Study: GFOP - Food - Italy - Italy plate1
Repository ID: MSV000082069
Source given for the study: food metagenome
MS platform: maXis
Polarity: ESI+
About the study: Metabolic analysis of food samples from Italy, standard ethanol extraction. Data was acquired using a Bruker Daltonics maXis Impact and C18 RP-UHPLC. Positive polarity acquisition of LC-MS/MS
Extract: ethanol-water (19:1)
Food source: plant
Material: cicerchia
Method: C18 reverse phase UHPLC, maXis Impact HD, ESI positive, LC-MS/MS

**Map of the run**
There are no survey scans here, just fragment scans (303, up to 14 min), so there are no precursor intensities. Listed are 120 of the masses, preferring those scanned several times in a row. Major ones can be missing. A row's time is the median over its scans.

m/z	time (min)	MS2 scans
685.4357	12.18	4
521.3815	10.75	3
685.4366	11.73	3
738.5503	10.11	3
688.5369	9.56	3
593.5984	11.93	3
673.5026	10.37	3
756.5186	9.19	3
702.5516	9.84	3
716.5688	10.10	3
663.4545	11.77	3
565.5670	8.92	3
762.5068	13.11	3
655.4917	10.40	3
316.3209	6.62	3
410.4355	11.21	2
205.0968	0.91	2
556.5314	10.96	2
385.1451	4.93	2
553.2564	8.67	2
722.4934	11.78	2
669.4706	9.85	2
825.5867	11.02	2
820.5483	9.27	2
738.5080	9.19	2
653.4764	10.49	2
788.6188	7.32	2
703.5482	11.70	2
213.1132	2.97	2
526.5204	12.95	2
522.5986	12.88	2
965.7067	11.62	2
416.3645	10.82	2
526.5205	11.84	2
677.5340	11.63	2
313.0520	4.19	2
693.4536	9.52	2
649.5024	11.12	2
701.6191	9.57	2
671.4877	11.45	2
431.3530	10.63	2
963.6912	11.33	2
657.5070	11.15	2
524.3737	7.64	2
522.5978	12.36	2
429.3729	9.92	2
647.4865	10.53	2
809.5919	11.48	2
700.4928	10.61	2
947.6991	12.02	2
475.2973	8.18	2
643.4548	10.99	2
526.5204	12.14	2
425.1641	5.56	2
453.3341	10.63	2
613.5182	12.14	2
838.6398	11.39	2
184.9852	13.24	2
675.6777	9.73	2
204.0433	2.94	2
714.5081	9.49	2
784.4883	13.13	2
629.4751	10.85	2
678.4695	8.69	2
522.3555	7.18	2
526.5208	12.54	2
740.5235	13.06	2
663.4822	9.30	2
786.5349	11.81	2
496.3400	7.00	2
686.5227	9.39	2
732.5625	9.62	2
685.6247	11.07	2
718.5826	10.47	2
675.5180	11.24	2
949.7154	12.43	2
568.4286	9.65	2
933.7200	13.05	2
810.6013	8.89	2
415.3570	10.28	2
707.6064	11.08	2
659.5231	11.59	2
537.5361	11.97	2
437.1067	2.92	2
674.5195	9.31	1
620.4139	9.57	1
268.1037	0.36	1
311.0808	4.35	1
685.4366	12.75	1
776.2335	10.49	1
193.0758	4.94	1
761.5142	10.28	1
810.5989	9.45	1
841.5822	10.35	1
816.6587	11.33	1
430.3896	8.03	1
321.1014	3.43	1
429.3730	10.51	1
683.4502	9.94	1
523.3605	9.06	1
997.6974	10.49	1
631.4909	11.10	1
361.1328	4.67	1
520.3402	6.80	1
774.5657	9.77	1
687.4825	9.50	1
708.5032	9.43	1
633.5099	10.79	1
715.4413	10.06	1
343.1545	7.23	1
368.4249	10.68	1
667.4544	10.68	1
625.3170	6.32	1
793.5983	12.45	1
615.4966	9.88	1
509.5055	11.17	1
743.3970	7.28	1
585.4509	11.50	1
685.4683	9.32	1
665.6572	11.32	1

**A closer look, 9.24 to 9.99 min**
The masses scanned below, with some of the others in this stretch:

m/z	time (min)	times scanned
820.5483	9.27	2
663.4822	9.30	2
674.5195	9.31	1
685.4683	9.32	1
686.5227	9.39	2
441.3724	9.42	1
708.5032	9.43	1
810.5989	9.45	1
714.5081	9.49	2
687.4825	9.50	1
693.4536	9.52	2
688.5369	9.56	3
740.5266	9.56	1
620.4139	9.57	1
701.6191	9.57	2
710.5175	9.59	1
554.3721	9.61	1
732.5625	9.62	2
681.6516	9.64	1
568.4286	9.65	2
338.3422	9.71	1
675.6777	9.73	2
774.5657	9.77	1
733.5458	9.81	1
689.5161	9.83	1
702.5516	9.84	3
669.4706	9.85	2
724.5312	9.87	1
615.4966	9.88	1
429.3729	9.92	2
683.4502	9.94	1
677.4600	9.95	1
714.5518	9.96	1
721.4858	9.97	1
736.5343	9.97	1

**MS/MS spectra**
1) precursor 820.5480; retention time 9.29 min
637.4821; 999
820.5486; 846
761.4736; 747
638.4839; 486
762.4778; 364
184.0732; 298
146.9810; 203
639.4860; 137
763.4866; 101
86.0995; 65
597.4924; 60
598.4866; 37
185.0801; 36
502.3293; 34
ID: Likely formula C44H80NO9P ([M+Na]+, ion C44H80NNaO9P+). Class: Glycerophospholipids.
Assigned peaks:
m/z 146.9810 C2H5NaO4P+
m/z 761.4736 C41H71NaO9P+ loss of C3H9N
m/z 763.4866 C41H73NaO9P+ loss of C3H7N
m/z 820.5486 precursor

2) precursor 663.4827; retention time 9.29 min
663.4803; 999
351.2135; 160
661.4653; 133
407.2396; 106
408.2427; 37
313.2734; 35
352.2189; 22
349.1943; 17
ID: Likely formula C37H68O8 ([M+Na]+, ion C37H68NaO8+).
Assigned peaks:
m/z 313.2734 C19H37O3+
m/z 351.2135 C18H32NaO5+
m/z 407.2396 C21H36NaO6+
m/z 663.4803 precursor

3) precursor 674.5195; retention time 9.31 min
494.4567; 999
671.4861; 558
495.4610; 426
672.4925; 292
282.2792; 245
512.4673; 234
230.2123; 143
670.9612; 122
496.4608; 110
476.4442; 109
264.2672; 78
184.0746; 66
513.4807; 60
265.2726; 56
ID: Likely formula C37H71NO9 ([M+H]+, ion C37H72NO9+). Class: Sphingolipids.
Assigned peaks:
m/z 230.2123 C13H28NO2+
m/z 264.2672 C18H34N+
m/z 282.2792 C18H36NO+
m/z 476.4442 C31H58NO2+
m/z 494.4567 C31H60NO3+
m/z 512.4673 C31H62NO4+

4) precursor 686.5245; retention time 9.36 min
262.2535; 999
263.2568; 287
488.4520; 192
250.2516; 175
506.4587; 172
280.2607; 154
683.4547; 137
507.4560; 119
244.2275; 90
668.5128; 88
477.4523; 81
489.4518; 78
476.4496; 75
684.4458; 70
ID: Tentatively the lipid HexCer 32:2;O3 (C38H71NO9, [M+H]+).
Assigned peaks:
m/z 244.2275 C14H30NO2+
m/z 250.2516 C17H32N+
m/z 262.2535 C18H32N+
m/z 489.4518 C29H61O5+
m/z 506.4587 C32H60NO3+
m/z 507.4560 C36H59O+
m/z 668.5128 C38H70NO8+ loss of H2O

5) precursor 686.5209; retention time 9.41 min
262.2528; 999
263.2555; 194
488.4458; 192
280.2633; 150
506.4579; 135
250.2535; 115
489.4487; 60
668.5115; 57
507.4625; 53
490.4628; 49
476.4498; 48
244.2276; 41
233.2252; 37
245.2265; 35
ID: Tentatively the lipid HexCer 32:2;O3 (C38H71NO9, [M+H]+).
Assigned peaks:
m/z 244.2276 C14H30NO2+
m/z 250.2535 C17H32N+
m/z 262.2528 C18H32N+
m/z 280.2633 C18H34NO+
m/z 488.4458 C32H58NO2+
m/z 490.4628 C32H60NO2+
m/z 506.4579 C32H60NO3+
m/z 668.5115 C38H70NO8+ loss of H2O

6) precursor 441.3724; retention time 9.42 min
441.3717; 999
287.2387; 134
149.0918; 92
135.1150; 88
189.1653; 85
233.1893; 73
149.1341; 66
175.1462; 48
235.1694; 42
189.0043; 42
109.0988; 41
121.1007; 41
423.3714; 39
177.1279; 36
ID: Ion formula C30H49O2+; adduct and structure open. This scan alone may not settle the call.

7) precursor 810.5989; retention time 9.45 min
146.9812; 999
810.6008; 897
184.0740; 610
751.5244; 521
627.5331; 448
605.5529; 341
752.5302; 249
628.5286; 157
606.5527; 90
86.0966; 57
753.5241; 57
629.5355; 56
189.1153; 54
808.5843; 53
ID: Ion formula C44H86NNaO8P+; adduct and structure open. Class: Glycerophospholipids.
Assigned peaks:
m/z 86.0966 C5H12N+
m/z 146.9812 C2H5NaO4P+
m/z 628.5286 C38H71NNaO4+
m/z 751.5244 C41H77NaO8P+ loss of C3H9N
m/z 810.6008 precursor

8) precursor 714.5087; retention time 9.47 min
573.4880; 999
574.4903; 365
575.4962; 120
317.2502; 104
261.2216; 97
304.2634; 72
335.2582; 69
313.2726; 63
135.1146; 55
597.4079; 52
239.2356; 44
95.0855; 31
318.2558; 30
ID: Level 3: PE 34:3 | C39H72NO8P | [M+H]+. Only the total of carbons and double bonds is known.
Assigned peaks:
m/z 239.2356 C16H31O+
m/z 261.2216 C18H29O+
m/z 304.2634 C20H34NO+
m/z 313.2726 C19H37O3+
m/z 335.2582 C21H35O3+
m/z 573.4880 C37H65O4+
m/z 597.4079 C37H58O4P+

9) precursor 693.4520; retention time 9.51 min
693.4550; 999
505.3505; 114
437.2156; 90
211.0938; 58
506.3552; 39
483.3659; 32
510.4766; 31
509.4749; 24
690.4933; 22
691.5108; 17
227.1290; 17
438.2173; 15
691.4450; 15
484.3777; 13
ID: Tentative composition C37H66NaO10+.
Assigned peaks:
m/z 211.0938 C9H16NaO4+
m/z 437.2156 C21H34NaO8+
m/z 693.4550 precursor

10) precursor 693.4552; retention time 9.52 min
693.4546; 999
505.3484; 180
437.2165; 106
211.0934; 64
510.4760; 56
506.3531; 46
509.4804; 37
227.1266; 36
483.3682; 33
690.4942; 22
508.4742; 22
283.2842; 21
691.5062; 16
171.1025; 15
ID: Tentative composition C37H66NaO10+.
Assigned peaks:
m/z 211.0934 C9H16NaO4+
m/z 227.1266 C12H19O4+
m/z 437.2165 C21H34NaO8+
m/z 483.3682 C28H51O6+
m/z 505.3484 C28H50NaO6+
m/z 693.4546 precursor

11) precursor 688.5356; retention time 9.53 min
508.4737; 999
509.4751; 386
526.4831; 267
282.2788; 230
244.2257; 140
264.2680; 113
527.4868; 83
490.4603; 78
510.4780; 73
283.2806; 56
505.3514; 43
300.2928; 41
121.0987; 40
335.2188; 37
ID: Tentatively the lipid HexCer 32:1;O3 (C38H73NO9, [M+H]+).
Assigned peaks:
m/z 244.2257 C14H30NO2+
m/z 264.2680 C18H34N+
m/z 282.2788 C18H36NO+
m/z 490.4603 C32H60NO2+
m/z 508.4737 C32H62NO3+
m/z 526.4831 C32H64NO4+

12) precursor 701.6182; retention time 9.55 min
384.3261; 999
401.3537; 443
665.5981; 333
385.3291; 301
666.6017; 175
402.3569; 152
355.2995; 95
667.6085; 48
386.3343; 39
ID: Tentative composition C44H81N2O4+. Class: Fatty Acyls.
Assigned peaks:
m/z 355.2995 C25H39O+
m/z 384.3261 C26H42NO+
m/z 401.3537 C26H45N2O+
m/z 665.5981 C44H77N2O2+ loss of 2 H2O
m/z 666.6017 C44H78N2O2+•
Chance of each structure for C44H80N2O4 [M+H]+:
CCCCCCC(O)CCCCCCCCCCC(=O)NCc1cccc(CNC(=O)CCCCCCCCCCC(O)CCCCCC)c1, p=0.28
CCCCCCC(O)CCCCCCCCCCC(=O)NCc1ccc(CNC(=O)CCCCCCCCCCC(O)CCCCCC)cc1, p=0.17
CCCCCCCC(O)CCCCCCCCCC(=O)NCc1cccc(CNC(=O)CCCCCCCCCC(O)CCCCCCC)c1, p=0.03
something else, p=0.52

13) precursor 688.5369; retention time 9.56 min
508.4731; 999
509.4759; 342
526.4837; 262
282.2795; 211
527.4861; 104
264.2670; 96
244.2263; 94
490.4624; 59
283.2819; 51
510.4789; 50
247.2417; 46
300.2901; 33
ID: Tentatively the lipid HexCer 32:1;O3 (C38H73NO9, [M+H]+).
Assigned peaks:
m/z 244.2263 C14H30NO2+
m/z 247.2417 C18H31+
m/z 264.2670 C18H34N+
m/z 282.2795 C18H36NO+
m/z 490.4624 C32H60NO2+
m/z 508.4731 C32H62NO3+
m/z 526.4837 C32H64NO4+

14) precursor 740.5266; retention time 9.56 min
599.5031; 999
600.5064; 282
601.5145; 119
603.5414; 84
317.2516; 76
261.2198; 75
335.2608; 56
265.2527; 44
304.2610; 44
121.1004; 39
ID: phosphatidylethanolamine; PE 36:4; C41H74NO8P; [M+H]+.
Assigned peaks:
m/z 261.2198 C18H29O+
m/z 265.2527 C18H33O+
m/z 599.5031 C39H67O4+

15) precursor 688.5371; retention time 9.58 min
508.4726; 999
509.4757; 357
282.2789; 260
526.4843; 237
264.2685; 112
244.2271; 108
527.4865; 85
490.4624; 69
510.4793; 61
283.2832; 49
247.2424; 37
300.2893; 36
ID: Tentatively the lipid HexCer 32:1;O3 (C38H73NO9, [M+H]+).
Assigned peaks:
m/z 244.2271 C14H30NO2+
m/z 264.2685 C18H34N+
m/z 282.2789 C18H36NO+
m/z 490.4624 C32H60NO2+
m/z 508.4726 C32H62NO3+
m/z 526.4843 C32H64NO4+

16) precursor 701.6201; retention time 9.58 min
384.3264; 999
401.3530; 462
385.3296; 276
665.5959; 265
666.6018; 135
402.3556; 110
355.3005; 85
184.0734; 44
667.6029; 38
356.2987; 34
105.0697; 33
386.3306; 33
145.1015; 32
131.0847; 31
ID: Tentative composition C44H81N2O4+. Class: Fatty Acyls.
Assigned peaks:
m/z 355.3005 C25H39O+
m/z 384.3264 C26H42NO+
m/z 401.3530 C26H45N2O+
m/z 665.5959 C44H77N2O2+ loss of 2 H2O
m/z 666.6018 C44H78N2O2+•
Chance of each structure for C44H80N2O4 [M+H]+:
CCCCCCC(O)CCCCCCCCCCC(=O)NCc1cccc(CNC(=O)CCCCCCCCCCC(O)CCCCCC)c1, p=0.28
CCCCCCC(O)CCCCCCCCCCC(=O)NCc1ccc(CNC(=O)CCCCCCCCCCC(O)CCCCCC)cc1, p=0.17
CCCCCCCC(O)CCCCCCCCCC(=O)NCc1cccc(CNC(=O)CCCCCCCCCC(O)CCCCCCC)c1, p=0.03
something else, p=0.52

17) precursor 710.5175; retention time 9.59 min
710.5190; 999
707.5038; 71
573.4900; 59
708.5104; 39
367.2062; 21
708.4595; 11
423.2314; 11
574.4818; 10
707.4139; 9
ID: Comes out with scan 11, and the two masses fit one molecule, C38H73NO9, as [M+H]+ there and [M+Na]+ here. That would make the ion C38H73NNaO9+.

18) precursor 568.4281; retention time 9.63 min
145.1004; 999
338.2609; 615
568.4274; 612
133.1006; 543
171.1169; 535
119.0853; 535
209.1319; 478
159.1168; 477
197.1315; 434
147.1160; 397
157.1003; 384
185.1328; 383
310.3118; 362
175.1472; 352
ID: By mass alone: 171.1169 C13H15+, 159.1168 C12H15+, 157.1003 C12H13+, 147.1160 C11H15+, 145.1004 C11H13+, 133.1006 C10H13+, 119.0853 C9H11+. No confident formula. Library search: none.

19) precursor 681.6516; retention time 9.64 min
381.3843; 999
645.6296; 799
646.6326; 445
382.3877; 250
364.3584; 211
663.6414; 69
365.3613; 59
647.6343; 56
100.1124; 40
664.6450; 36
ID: Tentatively CCCCCCC(O)CCCCCCCCCCC(=O)NCCCCCCNC(=O)CCCCCCCCCCC(O)CCCCCC or a related isomer (C42H84N2O4, [M+H]+). Class: Fatty Acyls.
Assigned peaks:
m/z 364.3584 C24H46NO+
m/z 381.3843 C24H49N2O+
m/z 645.6296 C42H81N2O2+ loss of 2 H2O
m/z 663.6414 C42H83N2O3+ loss of H2O

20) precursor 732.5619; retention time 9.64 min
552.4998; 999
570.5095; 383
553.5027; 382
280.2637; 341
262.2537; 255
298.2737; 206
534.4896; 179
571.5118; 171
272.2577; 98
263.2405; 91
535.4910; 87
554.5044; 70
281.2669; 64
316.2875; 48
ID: Likely formula C40H77NO10 ([M+H]+, ion C40H78NO10+). Class: Sphingolipids.
Assigned peaks:
m/z 262.2537 C18H32N+
m/z 272.2577 C16H34NO2+
m/z 280.2637 C18H34NO+
m/z 298.2737 C18H36NO2+
m/z 534.4896 C34H64NO3+
m/z 552.4998 C34H66NO4+
m/z 570.5095 C34H68NO5+

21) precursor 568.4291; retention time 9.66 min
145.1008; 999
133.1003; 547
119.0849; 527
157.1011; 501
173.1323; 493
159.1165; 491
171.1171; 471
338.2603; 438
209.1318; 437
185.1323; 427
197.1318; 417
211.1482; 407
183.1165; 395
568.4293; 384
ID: By mass alone: 173.1323 C13H17+, 171.1171 C13H15+, 159.1165 C12H15+, 157.1011 C12H13+, 145.1008 C11H13+, 133.1003 C10H13+, 119.0849 C9H11+. No confident formula. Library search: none.

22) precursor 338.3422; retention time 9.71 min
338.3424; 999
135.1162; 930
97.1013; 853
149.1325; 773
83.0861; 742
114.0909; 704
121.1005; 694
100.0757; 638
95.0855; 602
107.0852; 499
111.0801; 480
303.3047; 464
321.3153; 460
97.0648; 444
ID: Ion formula C22H44NO+; adduct and structure open. Class: Fatty Acyls.
Assigned peaks:
m/z 83.0861 C6H11+
m/z 95.0855 C7H11+
m/z 97.0648 C6H9O+
m/z 97.1013 C7H13+
m/z 100.0757 C5H10NO+
m/z 107.0852 C8H11+
m/z 111.0801 C7H11O+
m/z 114.0909 C6H12NO+
m/z 121.1005 C9H13+
m/z 135.1162 C10H15+
m/z 149.1325 C11H17+
m/z 303.3047 C22H39+ loss of H2O + NH3
m/z 321.3153 C22H41O+ loss of NH3
m/z 338.3424 precursor

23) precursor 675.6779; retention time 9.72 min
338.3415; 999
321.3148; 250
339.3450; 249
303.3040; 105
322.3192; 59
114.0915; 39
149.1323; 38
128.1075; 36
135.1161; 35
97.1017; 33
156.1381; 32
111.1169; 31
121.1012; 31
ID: Ion formula C44H87N2O2+; adduct and structure open. Class: Fatty Acyls.
Assigned peaks:
m/z 303.3040 C22H39+
m/z 321.3148 C22H41O+
m/z 338.3415 C22H44NO+

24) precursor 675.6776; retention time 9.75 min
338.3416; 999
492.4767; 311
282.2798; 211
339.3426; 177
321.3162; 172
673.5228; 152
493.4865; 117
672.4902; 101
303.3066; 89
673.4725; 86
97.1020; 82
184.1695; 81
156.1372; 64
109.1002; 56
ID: Tentatively the lipid FA 22:1 amide (C22H43NO, [2M+H]+). Another ion of the same compound would help confirm this.
Assigned peaks:
m/z 97.1020 C7H13+
m/z 109.1002 C8H13+
m/z 156.1372 C9H18NO+
m/z 184.1695 C11H22NO+
m/z 282.2798 C18H36NO+
m/z 321.3162 C22H41O+
m/z 338.3416 C22H44NO+
m/z 492.4767 C32H62NO2+

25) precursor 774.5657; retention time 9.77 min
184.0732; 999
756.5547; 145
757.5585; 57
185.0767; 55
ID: Likely formula C42H80NO9P ([M+H]+, ion C42H81NO9P+). Class: Glycerophospholipids.
Assigned peaks:
m/z 184.0732 C5H15NO4P+
m/z 756.5547 C42H79NO8P+ loss of H2O

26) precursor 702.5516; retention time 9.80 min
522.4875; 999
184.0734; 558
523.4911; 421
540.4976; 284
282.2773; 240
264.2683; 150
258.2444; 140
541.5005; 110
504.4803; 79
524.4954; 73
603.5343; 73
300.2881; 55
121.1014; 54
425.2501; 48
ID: Neutral losses: C6H10O5 to 540.4976, C6H12O6 to 522.4875. By mass alone: 121.1014 C9H13+. No confident formula. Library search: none.

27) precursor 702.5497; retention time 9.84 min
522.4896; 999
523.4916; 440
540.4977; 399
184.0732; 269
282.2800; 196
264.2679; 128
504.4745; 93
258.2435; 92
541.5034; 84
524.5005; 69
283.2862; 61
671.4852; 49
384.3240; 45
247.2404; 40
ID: Tentatively the lipid HexCer 33:1;O3 (C39H75NO9, [M+H]+).
Assigned peaks:
m/z 247.2404 C18H31+
m/z 258.2435 C15H32NO2+
m/z 264.2679 C18H34N+
m/z 282.2800 C18H36NO+
m/z 384.3240 C26H42NO+
m/z 504.4745 C33H62NO2+
m/z 522.4896 C33H64NO3+
m/z 524.5005 C33H66NO3+
m/z 540.4977 C33H66NO4+

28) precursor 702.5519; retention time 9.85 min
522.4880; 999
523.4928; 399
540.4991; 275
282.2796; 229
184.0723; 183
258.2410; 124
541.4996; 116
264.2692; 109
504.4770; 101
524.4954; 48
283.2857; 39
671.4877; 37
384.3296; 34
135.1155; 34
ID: Tentatively the lipid HexCer 33:1;O3 (C39H75NO9, [M+H]+).
Assigned peaks:
m/z 258.2410 C15H32NO2+
m/z 264.2692 C18H34N+
m/z 282.2796 C18H36NO+
m/z 504.4770 C33H62NO2+
m/z 522.4880 C33H64NO3+
m/z 540.4991 C33H66NO4+

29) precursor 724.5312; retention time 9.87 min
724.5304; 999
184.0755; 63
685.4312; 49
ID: Appears at about the same time as scan 27, and together they fit one molecule, C39H75NO9, as [M+H]+ there and [M+Na]+ here. From this scan alone: Ion formula C41H75NO7P+; adduct and structure open. Class: Glycerophospholipids. This scan alone may not settle the call.
Assigned peaks:
m/z 184.0755 C12H10NO+
m/z 724.5304 precursor

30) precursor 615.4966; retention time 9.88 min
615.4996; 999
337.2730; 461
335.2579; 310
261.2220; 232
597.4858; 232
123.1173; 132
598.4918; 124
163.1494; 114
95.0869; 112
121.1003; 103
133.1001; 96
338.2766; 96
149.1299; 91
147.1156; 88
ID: Tentative composition C39H67O5+.
Assigned peaks:
m/z 121.1003 C9H13+
m/z 123.1173 C9H15+
m/z 133.1001 C10H13+
m/z 261.2220 C18H29O+
m/z 335.2579 C21H35O3+
m/z 337.2730 C21H37O3+
m/z 597.4858 C39H65O4+ loss of H2O
m/z 598.4918 C39H66O4+•
m/z 615.4996 precursor

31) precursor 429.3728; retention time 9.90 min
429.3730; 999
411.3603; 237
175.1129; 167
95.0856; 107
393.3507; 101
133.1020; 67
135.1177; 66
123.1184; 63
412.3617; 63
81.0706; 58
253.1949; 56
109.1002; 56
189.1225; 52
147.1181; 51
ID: Likely formula C29H48O2 ([M+H]+, ion C29H49O2+).

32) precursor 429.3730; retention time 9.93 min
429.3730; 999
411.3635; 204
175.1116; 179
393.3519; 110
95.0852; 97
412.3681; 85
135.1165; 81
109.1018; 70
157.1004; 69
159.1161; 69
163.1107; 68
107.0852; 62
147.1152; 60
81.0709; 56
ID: Tentatively CCC(CCC(C)C1CCC2C3C(=O)C=C4CC(O)CCC4(C)C3CCC12C)C(C)C or a related isomer (C29H48O2, [M+H]+). Class: Steroids and steroid derivatives.
Assigned peaks:
m/z 95.0852 C7H11+
m/z 107.0852 C8H11+
m/z 109.1018 C8H13+
m/z 135.1165 C10H15+
m/z 157.1004 C12H13+
m/z 159.1161 C12H15+
m/z 163.1107 C11H15O+
m/z 175.1116 C12H15O+
m/z 393.3519 C29H45+ loss of 2 H2O
m/z 411.3635 C29H47O+ loss of H2O
m/z 429.3730 precursor
Chance of each structure for C29H48O2 [M+H]+:
CCC(CCC(C)C1CCC2C3C(=O)C=C4CC(O)CCC4(C)C3CCC12C)C(C)C, p=0.24
6alpha-hydroxystigmast-4-en-3-one, CCC(CCC(C)C1CCC2C3CC(O)C4=CC(=O)CCC4(C)C3CCC12C)C(C)C, p=0.10
CCC(CCC(C)C1CCC2C3C(C=O)=C4CC(O)CCC4(C)C3CCC12C)C(C)C, p=0.05
something else, p=0.61

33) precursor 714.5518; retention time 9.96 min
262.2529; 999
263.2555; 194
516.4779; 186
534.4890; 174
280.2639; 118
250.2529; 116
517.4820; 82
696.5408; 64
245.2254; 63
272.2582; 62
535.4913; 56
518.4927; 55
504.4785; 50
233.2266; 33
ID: Tentatively the lipid HexCer 34:2;O3 (C40H75NO9, [M+H]+).
Assigned peaks:
m/z 245.2254 C18H29+
m/z 250.2529 C17H32N+
m/z 262.2529 C18H32N+
m/z 272.2582 C16H34NO2+
m/z 280.2639 C18H34NO+
m/z 504.4785 C33H62NO2+
m/z 516.4779 C34H62NO2+
m/z 518.4927 C34H64NO2+
m/z 534.4890 C34H64NO3+
m/z 696.5408 C40H74NO8+ loss of H2O

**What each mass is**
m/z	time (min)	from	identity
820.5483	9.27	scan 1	probably C44H80NO9P [M+Na]+
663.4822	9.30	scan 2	probably C37H68O8 [M+Na]+
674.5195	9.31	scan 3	probably C37H71NO9 [M+H]+
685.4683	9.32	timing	probably [M+2Na-H]+ of the molecule that gives 663.4822 (C37H68O8)
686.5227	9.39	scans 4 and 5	tentatively HexCer 32:2;O3, C38H71NO9 [M+H]+
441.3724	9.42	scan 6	probably C30H49O2+
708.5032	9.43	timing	probably [M+Na]+ of the molecule that gives 686.5227 (tentatively HexCer 32:2;O3)
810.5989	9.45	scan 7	C44H86NNaO8P+
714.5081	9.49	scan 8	PE 34:3, C39H72NO8P [M+H]+
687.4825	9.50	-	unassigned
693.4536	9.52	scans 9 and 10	tentatively C37H66NaO10+
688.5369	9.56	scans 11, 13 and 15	tentatively HexCer 32:1;O3, C38H73NO9 [M+H]+
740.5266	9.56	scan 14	PE 36:4, C41H74NO8P [M+H]+
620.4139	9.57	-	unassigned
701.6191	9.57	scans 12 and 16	tentatively C44H81N2O4+
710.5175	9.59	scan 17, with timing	probably [M+Na]+ of the molecule that gives 688.5369 (tentatively HexCer 32:1;O3)
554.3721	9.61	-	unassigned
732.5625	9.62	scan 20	probably C40H77NO10 [M+H]+
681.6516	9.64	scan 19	tentatively CCCCCCC(O)CCCCCCCCCCC(=O)NCCCCCCNC(=O)CCCCCCCCCCC(O)CCCCCC or an isomer, C42H84N2O4 [M+H]+, usually a lab contaminant
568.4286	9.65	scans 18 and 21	unassigned
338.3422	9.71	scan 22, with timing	probably [M+H]+ of the molecule that gives 675.6777 (tentatively FA 22:1 amide), usually a lab contaminant
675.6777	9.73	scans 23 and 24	tentatively FA 22:1 amide, C22H43NO [2M+H]+, usually a lab contaminant
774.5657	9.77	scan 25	probably C42H80NO9P [M+H]+
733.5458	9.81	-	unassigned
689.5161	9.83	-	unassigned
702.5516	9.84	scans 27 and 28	tentatively HexCer 33:1;O3, C39H75NO9 [M+H]+
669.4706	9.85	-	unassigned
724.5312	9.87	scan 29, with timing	probably C41H75NO7P+, though it may just be [M+Na]+ of the molecule that gives 702.5516 (tentatively HexCer 33:1;O3)
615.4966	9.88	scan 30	tentatively C39H67O5+
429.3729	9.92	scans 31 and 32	tentatively CCC(CCC(C)C1CCC2C3C(=O)C=C4CC(O)CCC4(C)C3CCC12C)C(C)C or an isomer, C29H48O2 [M+H]+
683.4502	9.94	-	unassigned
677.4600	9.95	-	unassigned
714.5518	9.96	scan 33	tentatively HexCer 34:2;O3, C40H75NO9 [M+H]+
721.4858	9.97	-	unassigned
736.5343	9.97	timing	probably [M+Na]+ of the molecule that gives 714.5518 (tentatively HexCer 34:2;O3)

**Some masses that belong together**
- At 9.30 min, 2 masses probably come from one molecule, C37H68O8: 663.4822 [M+Na]+ and 685.4683 [M+2Na-H]+.
- At 9.39 min, 2 masses probably come from one molecule, tentatively HexCer 32:2;O3 (C38H71NO9): 686.5227 [M+H]+ and 708.5032 [M+Na]+.
- At 9.56 min, 2 masses probably come from one molecule, tentatively HexCer 32:1;O3 (C38H73NO9): 688.5369 [M+H]+ and 710.5175 [M+Na]+.
- At 9.73 min, 2 masses probably come from one molecule, tentatively FA 22:1 amide (C22H43NO), usually a lab contaminant: 675.6777 [2M+H]+ and 338.3422 [M+H]+.
- At 9.96 min, 2 masses probably come from one molecule, tentatively HexCer 34:2;O3 (C40H75NO9): 714.5518 [M+H]+ and 736.5343 [M+Na]+.